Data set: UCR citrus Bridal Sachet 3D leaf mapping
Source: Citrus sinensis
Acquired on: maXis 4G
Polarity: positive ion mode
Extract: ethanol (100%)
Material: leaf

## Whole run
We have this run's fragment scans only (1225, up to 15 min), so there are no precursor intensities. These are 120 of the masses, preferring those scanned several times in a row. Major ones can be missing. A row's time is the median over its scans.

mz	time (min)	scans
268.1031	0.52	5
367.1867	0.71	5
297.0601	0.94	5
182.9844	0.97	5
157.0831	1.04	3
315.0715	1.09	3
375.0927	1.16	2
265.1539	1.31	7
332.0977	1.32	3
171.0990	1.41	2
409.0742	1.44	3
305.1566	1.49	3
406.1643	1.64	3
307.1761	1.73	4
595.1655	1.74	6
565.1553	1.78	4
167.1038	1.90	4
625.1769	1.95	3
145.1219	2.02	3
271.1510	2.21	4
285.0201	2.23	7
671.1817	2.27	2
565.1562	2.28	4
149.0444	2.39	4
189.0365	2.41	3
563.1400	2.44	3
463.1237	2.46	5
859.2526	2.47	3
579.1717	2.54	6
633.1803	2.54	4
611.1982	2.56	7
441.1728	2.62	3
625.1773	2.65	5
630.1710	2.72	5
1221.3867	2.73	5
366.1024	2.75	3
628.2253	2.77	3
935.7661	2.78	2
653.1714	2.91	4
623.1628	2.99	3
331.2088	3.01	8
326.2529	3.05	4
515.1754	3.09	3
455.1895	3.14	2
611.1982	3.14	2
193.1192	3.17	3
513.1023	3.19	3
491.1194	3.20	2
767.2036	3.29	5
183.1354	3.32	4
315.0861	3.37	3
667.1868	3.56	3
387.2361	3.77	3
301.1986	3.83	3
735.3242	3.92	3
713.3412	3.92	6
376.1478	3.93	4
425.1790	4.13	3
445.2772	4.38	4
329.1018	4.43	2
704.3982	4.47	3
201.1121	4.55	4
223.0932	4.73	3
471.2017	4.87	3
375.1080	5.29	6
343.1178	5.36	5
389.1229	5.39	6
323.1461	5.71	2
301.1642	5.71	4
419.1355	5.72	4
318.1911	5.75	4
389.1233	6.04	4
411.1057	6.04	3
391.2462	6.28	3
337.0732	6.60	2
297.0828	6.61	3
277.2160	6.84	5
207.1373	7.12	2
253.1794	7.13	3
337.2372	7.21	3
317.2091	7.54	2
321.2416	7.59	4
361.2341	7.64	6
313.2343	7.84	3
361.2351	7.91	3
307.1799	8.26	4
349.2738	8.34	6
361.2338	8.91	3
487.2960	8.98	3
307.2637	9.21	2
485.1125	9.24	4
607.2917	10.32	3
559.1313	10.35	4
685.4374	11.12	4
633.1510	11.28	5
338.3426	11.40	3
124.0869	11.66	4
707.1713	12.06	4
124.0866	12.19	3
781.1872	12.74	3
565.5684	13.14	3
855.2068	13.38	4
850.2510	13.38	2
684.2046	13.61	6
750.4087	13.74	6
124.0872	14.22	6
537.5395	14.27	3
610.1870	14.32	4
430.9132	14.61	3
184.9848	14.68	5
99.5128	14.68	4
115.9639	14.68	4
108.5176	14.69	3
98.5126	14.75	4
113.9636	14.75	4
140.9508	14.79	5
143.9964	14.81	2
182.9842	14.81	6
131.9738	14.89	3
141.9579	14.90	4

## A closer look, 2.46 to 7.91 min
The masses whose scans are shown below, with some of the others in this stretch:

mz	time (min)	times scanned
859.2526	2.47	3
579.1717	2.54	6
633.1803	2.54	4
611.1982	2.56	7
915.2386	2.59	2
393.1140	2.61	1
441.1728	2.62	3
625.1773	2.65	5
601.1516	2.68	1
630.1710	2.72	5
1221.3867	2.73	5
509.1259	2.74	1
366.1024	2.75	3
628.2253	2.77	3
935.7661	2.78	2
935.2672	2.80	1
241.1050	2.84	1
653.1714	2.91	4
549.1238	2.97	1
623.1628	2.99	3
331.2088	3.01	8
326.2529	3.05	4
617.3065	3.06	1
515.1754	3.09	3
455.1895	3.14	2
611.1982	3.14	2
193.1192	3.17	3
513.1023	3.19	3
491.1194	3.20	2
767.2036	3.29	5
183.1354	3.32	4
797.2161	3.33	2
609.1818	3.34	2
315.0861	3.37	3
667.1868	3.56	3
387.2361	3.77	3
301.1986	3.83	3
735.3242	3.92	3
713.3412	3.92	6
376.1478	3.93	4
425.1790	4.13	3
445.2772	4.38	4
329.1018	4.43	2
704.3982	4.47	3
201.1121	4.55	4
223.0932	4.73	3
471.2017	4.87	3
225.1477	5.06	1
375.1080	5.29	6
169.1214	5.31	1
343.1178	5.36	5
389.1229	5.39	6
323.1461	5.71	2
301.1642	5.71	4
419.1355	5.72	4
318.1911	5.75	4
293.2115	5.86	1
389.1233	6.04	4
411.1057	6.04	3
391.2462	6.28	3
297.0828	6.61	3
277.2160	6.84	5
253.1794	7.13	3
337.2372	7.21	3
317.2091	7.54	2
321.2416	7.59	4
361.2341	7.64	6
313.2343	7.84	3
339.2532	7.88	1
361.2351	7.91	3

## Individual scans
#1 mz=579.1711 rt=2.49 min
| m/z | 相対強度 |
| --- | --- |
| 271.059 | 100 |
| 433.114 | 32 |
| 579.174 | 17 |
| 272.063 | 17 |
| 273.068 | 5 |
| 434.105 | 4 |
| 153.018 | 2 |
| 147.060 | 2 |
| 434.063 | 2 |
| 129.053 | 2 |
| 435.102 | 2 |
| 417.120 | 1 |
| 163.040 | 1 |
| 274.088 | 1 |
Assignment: Tentatively Isorhoifolin, CC1OC(OCC2OC(Oc3cc(O)c4c(=O)cc(-c5ccc(O)cc5)oc4c3)C(O)C(O)C2O)C(O)C(O)C1O or a related isomer (C27H30O14, [M+H]+). Estimated probability 0.67.
Peak assignments:
- 579.174 = C27H31O14+ (precursor)
- 433.114 = C21H21O10+
- 271.059 = C15H11O5+

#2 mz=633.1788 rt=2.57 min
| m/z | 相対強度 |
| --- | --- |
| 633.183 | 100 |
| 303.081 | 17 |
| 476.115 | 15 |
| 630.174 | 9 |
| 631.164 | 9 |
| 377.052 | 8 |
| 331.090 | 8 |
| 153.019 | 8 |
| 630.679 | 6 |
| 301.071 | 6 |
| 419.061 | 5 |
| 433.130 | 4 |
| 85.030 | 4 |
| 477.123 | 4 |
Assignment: Likely Hesperidin, COc1ccc(C2CC(=O)c3c(O)cc(OC4OC(COC5OC(C)C(O)C(O)C5O)C(O)C(O)C4O)cc3O2)cc1O or a close isomer (C28H34O15, [M+Na]+). A better scan would help confirm this. Estimated probability 0.87.
Peak assignments:
- 633.183 = C28H34NaO15+ (precursor)
- 419.061 = C19H15O11+
- 331.090 = C19H16NaO4+
- 301.071 = C16H13O6+
- 153.019 = C7H5O4+
Ranked candidates for C28H34O15 [M+Na]+:
- Hesperidin, COc1ccc(C2CC(=O)c3c(O)cc(OC4OC(COC5OC(C)C(O)C(O)C5O)C(O)C(O)C4O)cc3O2)cc1O, p=40%
- Neohesperidin, COc1ccc(C2CC(=O)c3c(O)cc(OC4OC(CO)C(O)C(O)C4OC4OC(C)C(O)C(O)C4O)cc3O2)cc1O, p=10%
- COc1cc(C2CC(=O)c3c(O)cc(OC4OC(CO)C(O)C(O)C4OC4OC(C)C(O)C(O)C4O)cc3O2)ccc1O, p=8%
- COc1ccc(C=CC(=O)c2c(O)cc(OC3OC(CO)C(O)C(O)C3OC3OC(C)C(O)C(O)C3O)cc2O)cc1O, p=6%
- COc1ccc(C2CC(=O)c3c(O)cc(OC4OC(CO)C(OC5OC(C)C(O)C(O)C5O)C(O)C4O)cc3O2)cc1O, p=4%
- something else, p=32%

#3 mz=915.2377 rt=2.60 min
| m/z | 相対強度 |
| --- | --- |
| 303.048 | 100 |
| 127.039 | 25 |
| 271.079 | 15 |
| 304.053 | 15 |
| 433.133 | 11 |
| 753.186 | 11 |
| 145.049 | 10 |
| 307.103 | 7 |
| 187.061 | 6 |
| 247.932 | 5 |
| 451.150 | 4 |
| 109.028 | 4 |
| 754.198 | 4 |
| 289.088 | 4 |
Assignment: Ion C39H47O25+, likely [M+H]+ of C39H46O25; structure open. Estimated probability 0.88.
Peak assignments:
- 753.186 = C33H37O20+
- 433.133 = C18H25O12+
- 307.103 = C12H19O9+
- 303.048 = C15H11O7+
- 271.079 = C12H15O7+
- 187.061 = C8H11O5+
- 145.049 = C6H9O4+
- 127.039 = C6H7O3+
- 109.028 = C6H5O2+

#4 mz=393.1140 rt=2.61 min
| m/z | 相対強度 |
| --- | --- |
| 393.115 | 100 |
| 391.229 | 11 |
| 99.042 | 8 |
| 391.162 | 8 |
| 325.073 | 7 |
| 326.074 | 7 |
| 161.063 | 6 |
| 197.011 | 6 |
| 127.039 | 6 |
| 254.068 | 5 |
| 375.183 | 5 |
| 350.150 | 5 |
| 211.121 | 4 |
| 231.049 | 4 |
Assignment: The ion is C17H22NaO9+. This ion alone may not settle the call.

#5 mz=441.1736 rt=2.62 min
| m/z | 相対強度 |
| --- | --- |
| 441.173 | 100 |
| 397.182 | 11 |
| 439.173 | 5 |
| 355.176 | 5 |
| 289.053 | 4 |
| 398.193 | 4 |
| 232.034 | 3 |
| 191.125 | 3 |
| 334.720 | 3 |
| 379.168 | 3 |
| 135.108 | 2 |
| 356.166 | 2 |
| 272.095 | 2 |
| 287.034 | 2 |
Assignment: Best ion formula, uncertain: C19H30NaO10+. A better scan would help confirm this.

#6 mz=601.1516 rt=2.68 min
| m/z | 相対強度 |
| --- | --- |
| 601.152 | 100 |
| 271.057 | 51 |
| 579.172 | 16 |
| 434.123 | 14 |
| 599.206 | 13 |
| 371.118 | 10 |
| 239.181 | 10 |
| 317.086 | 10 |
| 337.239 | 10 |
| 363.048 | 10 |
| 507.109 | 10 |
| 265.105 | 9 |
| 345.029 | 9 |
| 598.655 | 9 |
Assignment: Best ion formula, uncertain: C27H30NaO14+. Estimated probability 0.70.
Peak assignments:
- 601.152 = C27H30NaO14+ (precursor)
- 363.048 = C18H12NaO7+
- 317.086 = C13H17O9+
Ranked candidates for C27H30O14 [M+Na]+:
- CC1OC(OCC2OC(Oc3cc(O)c4c(=O)c(O)c(-c5ccccc5)oc4c3)C(O)C(O)C2O)C(O)C(O)C1O, p=15%
- CC1OC(OC2C(CO)OC(Oc3ccc4c(=O)cc(-c5ccc(O)c(O)c5)oc4c3)C(O)C2O)C(O)C(O)C1O, p=10%
- CC1OC(OCC2OC(Oc3ccc4oc(-c5ccc(O)cc5)cc(=O)c4c3O)C(O)C(O)C2O)C(O)C(O)C1O, p=8%
- CC1OC(OCC2OC(Oc3cc(O)cc4oc(-c5ccc(O)cc5)cc(=O)c34)C(O)C(O)C2O)C(O)C(O)C1O, p=3%
- 7,3',4'-Trihydroxyflavone 7-rutinoside, CC1OC(OCC2OC(Oc3ccc4c(=O)cc(-c5ccc(O)c(O)c5)oc4c3)C(O)C(O)C2O)C(O)C(O)C1O, p=3%
- something else, p=61%

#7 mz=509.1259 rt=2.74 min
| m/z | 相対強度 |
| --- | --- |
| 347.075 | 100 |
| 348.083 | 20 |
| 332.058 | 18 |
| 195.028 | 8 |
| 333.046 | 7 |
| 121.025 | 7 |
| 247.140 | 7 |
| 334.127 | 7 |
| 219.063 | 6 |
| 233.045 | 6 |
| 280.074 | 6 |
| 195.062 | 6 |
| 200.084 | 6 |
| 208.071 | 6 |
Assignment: Ion C23H25O13+, likely [M+H]+ of C23H24O13; structure open. Estimated probability 0.90.
Peak assignments:
- 347.075 = C17H15O8+
- 333.046 = C12H13O11+
- 233.045 = C12H9O5+
- 219.063 = C12H11O4+
- 195.028 = C9H7O5+

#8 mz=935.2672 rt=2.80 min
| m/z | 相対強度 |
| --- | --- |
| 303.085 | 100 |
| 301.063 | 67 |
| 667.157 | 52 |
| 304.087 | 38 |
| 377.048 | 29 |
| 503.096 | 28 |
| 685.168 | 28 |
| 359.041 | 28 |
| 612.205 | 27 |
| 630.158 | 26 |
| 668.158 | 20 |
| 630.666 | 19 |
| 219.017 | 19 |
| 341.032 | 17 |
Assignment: Best ion formula, uncertain: C39H51O26+. Estimated probability 0.53.
Peak assignments:
- 685.168 = C22H37O24+
- 667.157 = C22H35O23+
- 377.048 = C17H13O10+
- 341.032 = C10H13O13+
- 303.085 = C16H15O6+

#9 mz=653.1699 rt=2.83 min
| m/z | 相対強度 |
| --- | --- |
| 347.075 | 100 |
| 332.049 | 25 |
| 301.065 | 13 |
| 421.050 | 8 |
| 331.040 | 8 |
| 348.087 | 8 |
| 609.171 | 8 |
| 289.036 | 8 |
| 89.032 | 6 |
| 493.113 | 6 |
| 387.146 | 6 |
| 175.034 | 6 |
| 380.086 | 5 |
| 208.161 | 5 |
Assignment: Ion C29H33O17+, likely [M+H]+ of C29H32O17; structure open. Estimated probability 0.83.
Peak assignments:
- 347.075 = C17H15O8+
- 289.036 = C14H9O7+
Ranked candidates:
- COc1cc(-c2oc3c(OC)c(O)cc(O)c3c(=O)c2OC2OC(COC(=O)CC(C)(O)CC(=O)O)C(O)C(O)C2O)ccc1O as [M+H]+, p=7%
- COc1cc(-c2oc3cc(O)c(OC)c(O)c3c(=O)c2OC2OC(COC3OC(CO)C(O)C(O)C3O)C(O)C(O)C2O)ccc1O as [M+H-H2O]+, p=3%
- something else, p=90%

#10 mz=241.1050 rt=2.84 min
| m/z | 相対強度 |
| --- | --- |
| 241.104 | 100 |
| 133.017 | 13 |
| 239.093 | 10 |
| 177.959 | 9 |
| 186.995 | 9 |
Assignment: The ion is C10H18NaO5+. This ion alone may not settle the call.

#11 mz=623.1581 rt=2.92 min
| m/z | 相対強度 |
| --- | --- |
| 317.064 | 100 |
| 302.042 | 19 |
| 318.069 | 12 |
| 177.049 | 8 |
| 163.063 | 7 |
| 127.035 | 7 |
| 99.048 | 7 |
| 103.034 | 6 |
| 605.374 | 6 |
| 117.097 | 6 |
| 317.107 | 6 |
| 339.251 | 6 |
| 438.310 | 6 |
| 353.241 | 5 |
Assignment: Ion C28H31O16+, likely [M+H]+ of C28H30O16; structure open. Estimated probability 0.74.
Peak assignments:
- 317.107 = C10H21O11+
- 317.064 = C16H13O7+

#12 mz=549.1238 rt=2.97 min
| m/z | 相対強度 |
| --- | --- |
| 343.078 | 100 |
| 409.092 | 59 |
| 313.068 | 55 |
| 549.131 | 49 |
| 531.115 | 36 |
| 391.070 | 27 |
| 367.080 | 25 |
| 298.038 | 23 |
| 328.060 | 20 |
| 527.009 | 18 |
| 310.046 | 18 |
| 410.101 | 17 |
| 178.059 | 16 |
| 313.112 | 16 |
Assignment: Best ion formula, uncertain: C25H25O14+. Estimated probability 0.85.
Peak assignments:
- 531.115 = C25H23O13+
- 409.092 = C22H17O8+
- 367.080 = C20H15O7+
- 343.078 = C18H15O7+
- 313.068 = C17H13O6+

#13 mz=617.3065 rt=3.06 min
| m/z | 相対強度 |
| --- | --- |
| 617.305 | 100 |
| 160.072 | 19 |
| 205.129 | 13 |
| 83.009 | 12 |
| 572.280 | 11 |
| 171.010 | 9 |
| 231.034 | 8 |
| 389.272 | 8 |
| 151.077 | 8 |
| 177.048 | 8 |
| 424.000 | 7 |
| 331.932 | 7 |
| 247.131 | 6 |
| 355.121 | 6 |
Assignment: Losses from the precursor: CH3NO to 572.280.

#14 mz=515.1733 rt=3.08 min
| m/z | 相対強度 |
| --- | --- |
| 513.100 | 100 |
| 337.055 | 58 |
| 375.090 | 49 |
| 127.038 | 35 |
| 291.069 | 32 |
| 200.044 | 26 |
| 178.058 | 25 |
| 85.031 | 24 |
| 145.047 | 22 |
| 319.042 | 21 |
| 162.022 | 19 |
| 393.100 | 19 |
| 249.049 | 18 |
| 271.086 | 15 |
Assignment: Best ion formula, uncertain: C23H31O13+. A better scan would help confirm this. Some main peaks are unassigned, so the spectrum may be mixed.

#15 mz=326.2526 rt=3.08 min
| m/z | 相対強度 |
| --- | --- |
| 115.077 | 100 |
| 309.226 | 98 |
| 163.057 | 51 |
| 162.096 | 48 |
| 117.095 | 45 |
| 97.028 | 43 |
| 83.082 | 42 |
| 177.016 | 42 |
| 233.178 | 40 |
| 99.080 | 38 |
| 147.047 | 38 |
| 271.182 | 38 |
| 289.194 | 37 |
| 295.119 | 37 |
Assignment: The ion is C15H36NO6+. A better scan would help confirm this. Some main peaks are unassigned, so the spectrum may be mixed.

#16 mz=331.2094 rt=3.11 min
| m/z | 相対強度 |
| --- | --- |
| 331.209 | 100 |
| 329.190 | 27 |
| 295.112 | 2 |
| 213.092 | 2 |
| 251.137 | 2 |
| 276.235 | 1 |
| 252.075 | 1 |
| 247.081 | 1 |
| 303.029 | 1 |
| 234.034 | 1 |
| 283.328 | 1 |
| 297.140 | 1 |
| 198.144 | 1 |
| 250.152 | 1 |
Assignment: Best ion formula, uncertain: C15H32NaO6+. This ion alone may not settle the call.

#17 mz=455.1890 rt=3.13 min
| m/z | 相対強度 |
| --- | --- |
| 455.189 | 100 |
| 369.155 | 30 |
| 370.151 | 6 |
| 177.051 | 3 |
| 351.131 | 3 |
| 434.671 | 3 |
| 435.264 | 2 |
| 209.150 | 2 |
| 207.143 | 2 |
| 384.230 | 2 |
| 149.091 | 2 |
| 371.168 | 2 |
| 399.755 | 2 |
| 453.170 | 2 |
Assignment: Ion C20H32NaO10+, likely [M+Na]+ of C20H32O10; structure open. A better scan would help confirm this. Estimated probability 0.76.
Peak assignments:
- 455.189 = C20H32NaO10+ (precursor)
- 369.155 = C18H25O8+
- 209.150 = C11H22NaO2+
- 177.051 = C8H10NaO3+

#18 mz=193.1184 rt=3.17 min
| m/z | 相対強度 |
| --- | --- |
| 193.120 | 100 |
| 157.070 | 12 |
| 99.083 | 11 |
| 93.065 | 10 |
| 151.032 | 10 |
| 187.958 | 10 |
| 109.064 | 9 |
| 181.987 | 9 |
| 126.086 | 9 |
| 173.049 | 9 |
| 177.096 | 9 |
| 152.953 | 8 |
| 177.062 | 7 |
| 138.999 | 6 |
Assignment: Best ion formula, uncertain: C10H18NaO2+. This ion alone may not settle the call.

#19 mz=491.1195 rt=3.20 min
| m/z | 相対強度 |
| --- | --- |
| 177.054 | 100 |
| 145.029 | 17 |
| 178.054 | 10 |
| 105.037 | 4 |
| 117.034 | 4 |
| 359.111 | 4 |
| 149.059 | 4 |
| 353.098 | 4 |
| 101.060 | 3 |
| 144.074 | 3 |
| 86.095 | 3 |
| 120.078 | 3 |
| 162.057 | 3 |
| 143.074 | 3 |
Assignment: Ion C23H23O12+, likely [M+H]+ of C23H22O12; structure open. Estimated probability 0.83. Class: Cinnamic acids and derivatives.
Peak assignments:
- 359.111 = C19H19O7+
- 353.098 = C20H17O6+
- 177.054 = C10H9O3+
- 149.059 = C9H9O2+
- 145.029 = C9H5O2+
- 117.034 = C8H5O+

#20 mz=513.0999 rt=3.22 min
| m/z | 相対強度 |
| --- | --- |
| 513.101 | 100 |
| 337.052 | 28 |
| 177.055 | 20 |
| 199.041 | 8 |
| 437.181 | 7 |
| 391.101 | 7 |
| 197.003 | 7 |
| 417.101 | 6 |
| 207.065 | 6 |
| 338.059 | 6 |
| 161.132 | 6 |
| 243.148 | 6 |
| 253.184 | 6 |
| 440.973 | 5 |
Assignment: Elutes with scan 19, and together they fit one molecule, C23H22O12, as [M+H]+ there and [M+Na]+ here. So this ion is probably C23H22NaO12+.

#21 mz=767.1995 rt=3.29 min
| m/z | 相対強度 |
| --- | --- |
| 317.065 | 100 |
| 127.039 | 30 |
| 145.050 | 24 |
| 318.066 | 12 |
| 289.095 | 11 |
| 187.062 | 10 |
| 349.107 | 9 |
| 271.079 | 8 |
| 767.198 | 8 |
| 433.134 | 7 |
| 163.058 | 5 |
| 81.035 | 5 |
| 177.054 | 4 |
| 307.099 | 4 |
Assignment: Ion C34H39O20+, likely [M+H]+ of C34H38O20; structure open. Estimated probability 0.84.
Peak assignments:
- 767.198 = C34H39O20+ (precursor)
- 433.134 = C18H25O12+
- 349.107 = C21H17O5+
- 317.065 = C16H13O7+
- 307.099 = C12H19O9+
- 271.079 = C12H15O7+
- 177.054 = C10H9O3+
- 163.058 = C6H11O5+
- 145.050 = C6H9O4+
- 127.039 = C6H7O3+
- 81.035 = C5H5O+
Ranked candidates for C34H38O20 [M+H]+:
- COc1cc(-c2oc3cc(O)cc(O)c3c(=O)c2OC2OC(COC(=O)CC(C)(O)CC(=O)O)C(O)C(O)C2OC2OC(C)C(=O)C(O)C2O)ccc1O (in silico), p=11%
- something else, p=89%

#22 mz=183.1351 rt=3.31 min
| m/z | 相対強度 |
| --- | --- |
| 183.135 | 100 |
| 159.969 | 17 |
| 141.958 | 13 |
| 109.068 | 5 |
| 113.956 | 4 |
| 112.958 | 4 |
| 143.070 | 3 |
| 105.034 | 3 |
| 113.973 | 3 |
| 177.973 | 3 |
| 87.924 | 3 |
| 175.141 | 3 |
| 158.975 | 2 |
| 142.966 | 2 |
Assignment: The ion is C9H20NaO2+. This ion alone may not settle the call.

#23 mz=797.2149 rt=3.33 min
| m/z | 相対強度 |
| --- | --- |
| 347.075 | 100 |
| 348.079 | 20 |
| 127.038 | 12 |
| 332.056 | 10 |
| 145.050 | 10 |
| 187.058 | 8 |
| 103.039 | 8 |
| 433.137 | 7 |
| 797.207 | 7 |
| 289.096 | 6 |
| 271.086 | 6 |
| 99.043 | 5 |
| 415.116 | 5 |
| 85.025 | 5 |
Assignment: Ion C35H41O21+, likely [M+H]+ of C35H40O21; structure open. Estimated probability 0.86.
Peak assignments:
- 797.207 = C35H41O21+ (precursor)
- 433.137 = C18H25O12+
- 415.116 = C25H19O6+
- 347.075 = C17H15O8+
- 187.058 = C8H11O5+
- 145.050 = C6H9O4+
- 127.038 = C6H7O3+
- 103.039 = C4H7O3+
- 99.043 = C5H7O2+

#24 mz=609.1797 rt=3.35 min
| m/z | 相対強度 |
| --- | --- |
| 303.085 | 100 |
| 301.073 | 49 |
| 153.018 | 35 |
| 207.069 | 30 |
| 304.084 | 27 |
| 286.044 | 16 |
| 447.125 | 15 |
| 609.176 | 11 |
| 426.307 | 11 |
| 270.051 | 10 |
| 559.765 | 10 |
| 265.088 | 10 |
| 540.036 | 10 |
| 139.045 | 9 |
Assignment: Best ion formula, uncertain: C28H33O15+. Estimated probability 0.88.
Peak assignments:
- 609.176 = C28H33O15+ (precursor)
- 447.125 = C22H23O10+
- 303.085 = C16H15O6+
- 301.073 = C9H17O11+
- 265.088 = C10H17O8+
- 153.018 = C7H5O4+

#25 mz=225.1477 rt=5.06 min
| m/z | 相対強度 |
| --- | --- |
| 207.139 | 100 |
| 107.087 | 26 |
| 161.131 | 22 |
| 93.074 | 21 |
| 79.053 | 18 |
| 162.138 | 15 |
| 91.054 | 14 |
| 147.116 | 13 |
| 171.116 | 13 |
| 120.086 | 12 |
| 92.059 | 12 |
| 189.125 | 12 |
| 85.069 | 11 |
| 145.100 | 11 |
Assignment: The ion is C13H21O3+. Estimated probability 0.95.
Peak assignments:
- 207.139 = C13H19O2+
- 189.125 = C13H17O+
- 171.116 = C13H15+
- 161.131 = C12H17+
- 147.116 = C11H15+
- 145.100 = C11H13+
- 91.054 = C7H7+
- 79.053 = C6H7+
Ranked candidates for C13H20O3 [M+H]+:
- CC(=O)C=CC12OC1(C)CC(O)CC2(C)C, p=14%
- something else, p=86%

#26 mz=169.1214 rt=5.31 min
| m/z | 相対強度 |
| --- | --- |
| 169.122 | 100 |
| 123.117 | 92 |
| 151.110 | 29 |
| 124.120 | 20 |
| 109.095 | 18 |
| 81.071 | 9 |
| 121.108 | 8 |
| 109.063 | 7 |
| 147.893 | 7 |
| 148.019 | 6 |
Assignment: Ion C10H17O2+, likely [M+H]+ of C10H16O2; structure open. Estimated probability 0.95.
Peak assignments:
- 169.122 = C10H17O2+ (precursor)
- 151.110 = C10H15O+
- 123.117 = C9H15+
- 109.063 = C7H9O+
- 81.071 = C6H9+
Ranked candidates for C10H16O2 [M+H]+:
- Geranic acid, CC(C)=CCCC(C)=CC(=O)O, p=30%
- Chrysanthemic acid, CC(C)=CC1C(C(=O)O)C1(C)C, p=10%
- CC1COC(=O)C2C(C)CCC12, p=9%
- 1,2,5,6-Tetrahydrocuminic acid, CC(C)C1=CCC(C(=O)O)CC1, p=4%
- something else, p=47%

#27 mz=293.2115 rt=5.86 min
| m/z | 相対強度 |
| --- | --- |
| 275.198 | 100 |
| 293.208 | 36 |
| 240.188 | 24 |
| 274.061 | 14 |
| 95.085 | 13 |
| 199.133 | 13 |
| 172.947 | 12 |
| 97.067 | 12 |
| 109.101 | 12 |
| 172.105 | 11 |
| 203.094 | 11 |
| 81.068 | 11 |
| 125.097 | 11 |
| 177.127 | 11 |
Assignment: The ion is C18H29O3+. Estimated probability 0.97.
Peak assignments:
- 293.208 = C18H29O3+ (precursor)
- 275.198 = C18H27O2+
- 199.133 = C11H19O3+
- 177.127 = C12H17O+
- 125.097 = C8H13O+
- 109.101 = C8H13+
- 95.085 = C7H11+

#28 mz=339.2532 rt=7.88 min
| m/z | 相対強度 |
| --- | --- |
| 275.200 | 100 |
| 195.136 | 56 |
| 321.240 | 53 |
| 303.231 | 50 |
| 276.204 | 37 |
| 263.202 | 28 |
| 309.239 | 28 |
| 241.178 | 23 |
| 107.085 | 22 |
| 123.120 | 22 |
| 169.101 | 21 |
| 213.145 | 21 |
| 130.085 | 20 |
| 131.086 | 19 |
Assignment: Ion C20H35O4+, likely [M+H]+ of C20H34O4; structure open. Estimated probability 0.82.
Peak assignments:
- 321.240 = C20H33O3+
- 309.239 = C19H33O3+
- 303.231 = C20H31O2+
- 275.200 = C18H27O2+
- 241.178 = C14H25O3+
- 195.136 = C12H19O2+
- 169.101 = C13H13+
- 131.086 = C10H11+
- 107.085 = C8H11+

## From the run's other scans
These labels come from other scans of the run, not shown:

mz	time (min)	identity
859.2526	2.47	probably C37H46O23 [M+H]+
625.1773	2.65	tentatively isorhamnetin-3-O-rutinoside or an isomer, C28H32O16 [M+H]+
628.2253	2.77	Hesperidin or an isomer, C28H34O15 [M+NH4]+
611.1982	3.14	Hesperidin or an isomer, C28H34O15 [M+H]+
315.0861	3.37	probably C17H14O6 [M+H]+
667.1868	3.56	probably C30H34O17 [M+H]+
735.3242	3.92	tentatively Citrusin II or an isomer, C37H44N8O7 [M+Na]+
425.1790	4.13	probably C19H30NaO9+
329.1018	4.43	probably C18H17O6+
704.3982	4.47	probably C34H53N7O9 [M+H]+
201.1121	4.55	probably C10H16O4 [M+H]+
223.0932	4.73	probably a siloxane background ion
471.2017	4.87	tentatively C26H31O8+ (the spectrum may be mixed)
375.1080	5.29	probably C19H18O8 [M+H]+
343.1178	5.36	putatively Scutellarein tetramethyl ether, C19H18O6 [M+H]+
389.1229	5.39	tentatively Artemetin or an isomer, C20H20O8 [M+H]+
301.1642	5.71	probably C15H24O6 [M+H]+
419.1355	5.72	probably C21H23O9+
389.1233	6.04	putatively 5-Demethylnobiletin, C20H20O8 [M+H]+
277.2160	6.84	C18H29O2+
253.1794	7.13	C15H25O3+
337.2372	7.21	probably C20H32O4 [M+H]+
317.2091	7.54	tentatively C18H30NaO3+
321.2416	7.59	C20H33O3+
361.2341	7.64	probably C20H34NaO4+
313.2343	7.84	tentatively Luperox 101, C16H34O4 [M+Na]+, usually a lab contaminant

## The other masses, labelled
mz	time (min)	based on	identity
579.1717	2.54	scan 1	tentatively Isorhoifolin or an isomer, C27H30O14 [M+H]+
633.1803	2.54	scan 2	likely Hesperidin or an isomer, C28H34O15 [M+Na]+
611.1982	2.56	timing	probably [M+H]+ of the molecule that gives 633.1803 (likely Hesperidin or an isomer)
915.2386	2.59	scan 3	probably C39H46O25 [M+H]+
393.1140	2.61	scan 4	probably C17H22NaO9+
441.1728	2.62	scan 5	tentatively C19H30NaO10+
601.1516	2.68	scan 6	tentatively C27H30NaO14+
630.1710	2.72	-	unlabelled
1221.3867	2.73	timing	probably [2M+H]+ of the molecule that gives 628.2253 (Hesperidin or an isomer)
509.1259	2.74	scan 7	probably C23H24O13 [M+H]+
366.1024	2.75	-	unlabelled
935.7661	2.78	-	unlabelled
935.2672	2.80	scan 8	tentatively C39H51O26+
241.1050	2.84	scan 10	probably C10H18NaO5+
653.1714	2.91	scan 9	probably C29H32O17 [M+H]+
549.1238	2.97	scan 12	tentatively C25H25O14+
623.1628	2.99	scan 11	probably C28H30O16 [M+H]+
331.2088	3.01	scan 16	tentatively C15H32NaO6+
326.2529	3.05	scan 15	probably C15H36NO6+ (the spectrum may be mixed)
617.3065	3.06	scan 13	unlabelled
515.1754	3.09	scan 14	tentatively C23H31O13+ (the spectrum may be mixed)
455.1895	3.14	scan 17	probably C20H32O10 [M+Na]+
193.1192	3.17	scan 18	tentatively C10H18NaO2+
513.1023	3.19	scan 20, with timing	probably [M+Na]+ of the molecule that gives 491.1194 (C23H22O12)
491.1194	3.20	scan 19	probably C23H22O12 [M+H]+
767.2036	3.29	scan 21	probably C34H38O20 [M+H]+
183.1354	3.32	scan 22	probably C9H20NaO2+
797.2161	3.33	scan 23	probably C35H40O21 [M+H]+
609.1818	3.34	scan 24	tentatively C28H33O15+
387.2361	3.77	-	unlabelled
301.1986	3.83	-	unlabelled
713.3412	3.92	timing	probably [M+H]+ of the molecule that gives 735.3242 (tentatively Citrusin II or an isomer)
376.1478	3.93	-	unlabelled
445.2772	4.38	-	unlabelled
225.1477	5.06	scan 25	C13H21O3+
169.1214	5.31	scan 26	probably C10H16O2 [M+H]+
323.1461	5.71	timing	probably [M+Na]+ of the molecule that gives 301.1642 (C15H24O6)
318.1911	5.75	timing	probably [M+NH4]+ of the molecule that gives 301.1642 (C15H24O6)
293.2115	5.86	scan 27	C18H29O3+
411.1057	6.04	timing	probably [M+Na]+ of the molecule that gives 389.1233 (putatively 5-Demethylnobiletin)
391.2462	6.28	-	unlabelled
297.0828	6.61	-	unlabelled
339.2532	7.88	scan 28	probably C20H34O4 [M+H]+
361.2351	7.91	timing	probably [M+Na]+ of the molecule that gives 339.2532 (C20H34O4)

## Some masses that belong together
- At 2.54 min, 2 masses probably come from one molecule, likely Hesperidin or an isomer (C28H34O15): 633.1803 [M+Na]+ and 611.1982 [M+H]+.
- At 2.77 min, 2 masses probably come from one molecule, Hesperidin or an isomer (C28H34O15): 628.2253 [M+NH4]+ and 1221.3867 [2M+H]+.
- At 3.20 min, 2 masses probably come from one molecule, C23H22O12: 491.1194 [M+H]+ and 513.1023 [M+Na]+.
- At 3.92 min, 2 masses probably come from one molecule, tentatively Citrusin II or an isomer (C37H44N8O7): 735.3242 [M+Na]+ and 713.3412 [M+H]+.
- At 5.71 min, 3 masses probably come from one molecule, C15H24O6: 301.1642 [M+H]+, 323.1461 [M+Na]+ and 318.1911 [M+NH4]+.
- At 6.04 min, 2 masses probably come from one molecule, putatively 5-Demethylnobiletin (C20H20O8): 389.1233 [M+H]+ and 411.1057 [M+Na]+.
- At 7.88 min, 2 masses probably come from one molecule, C20H34O4: 339.2532 [M+H]+ and 361.2351 [M+Na]+.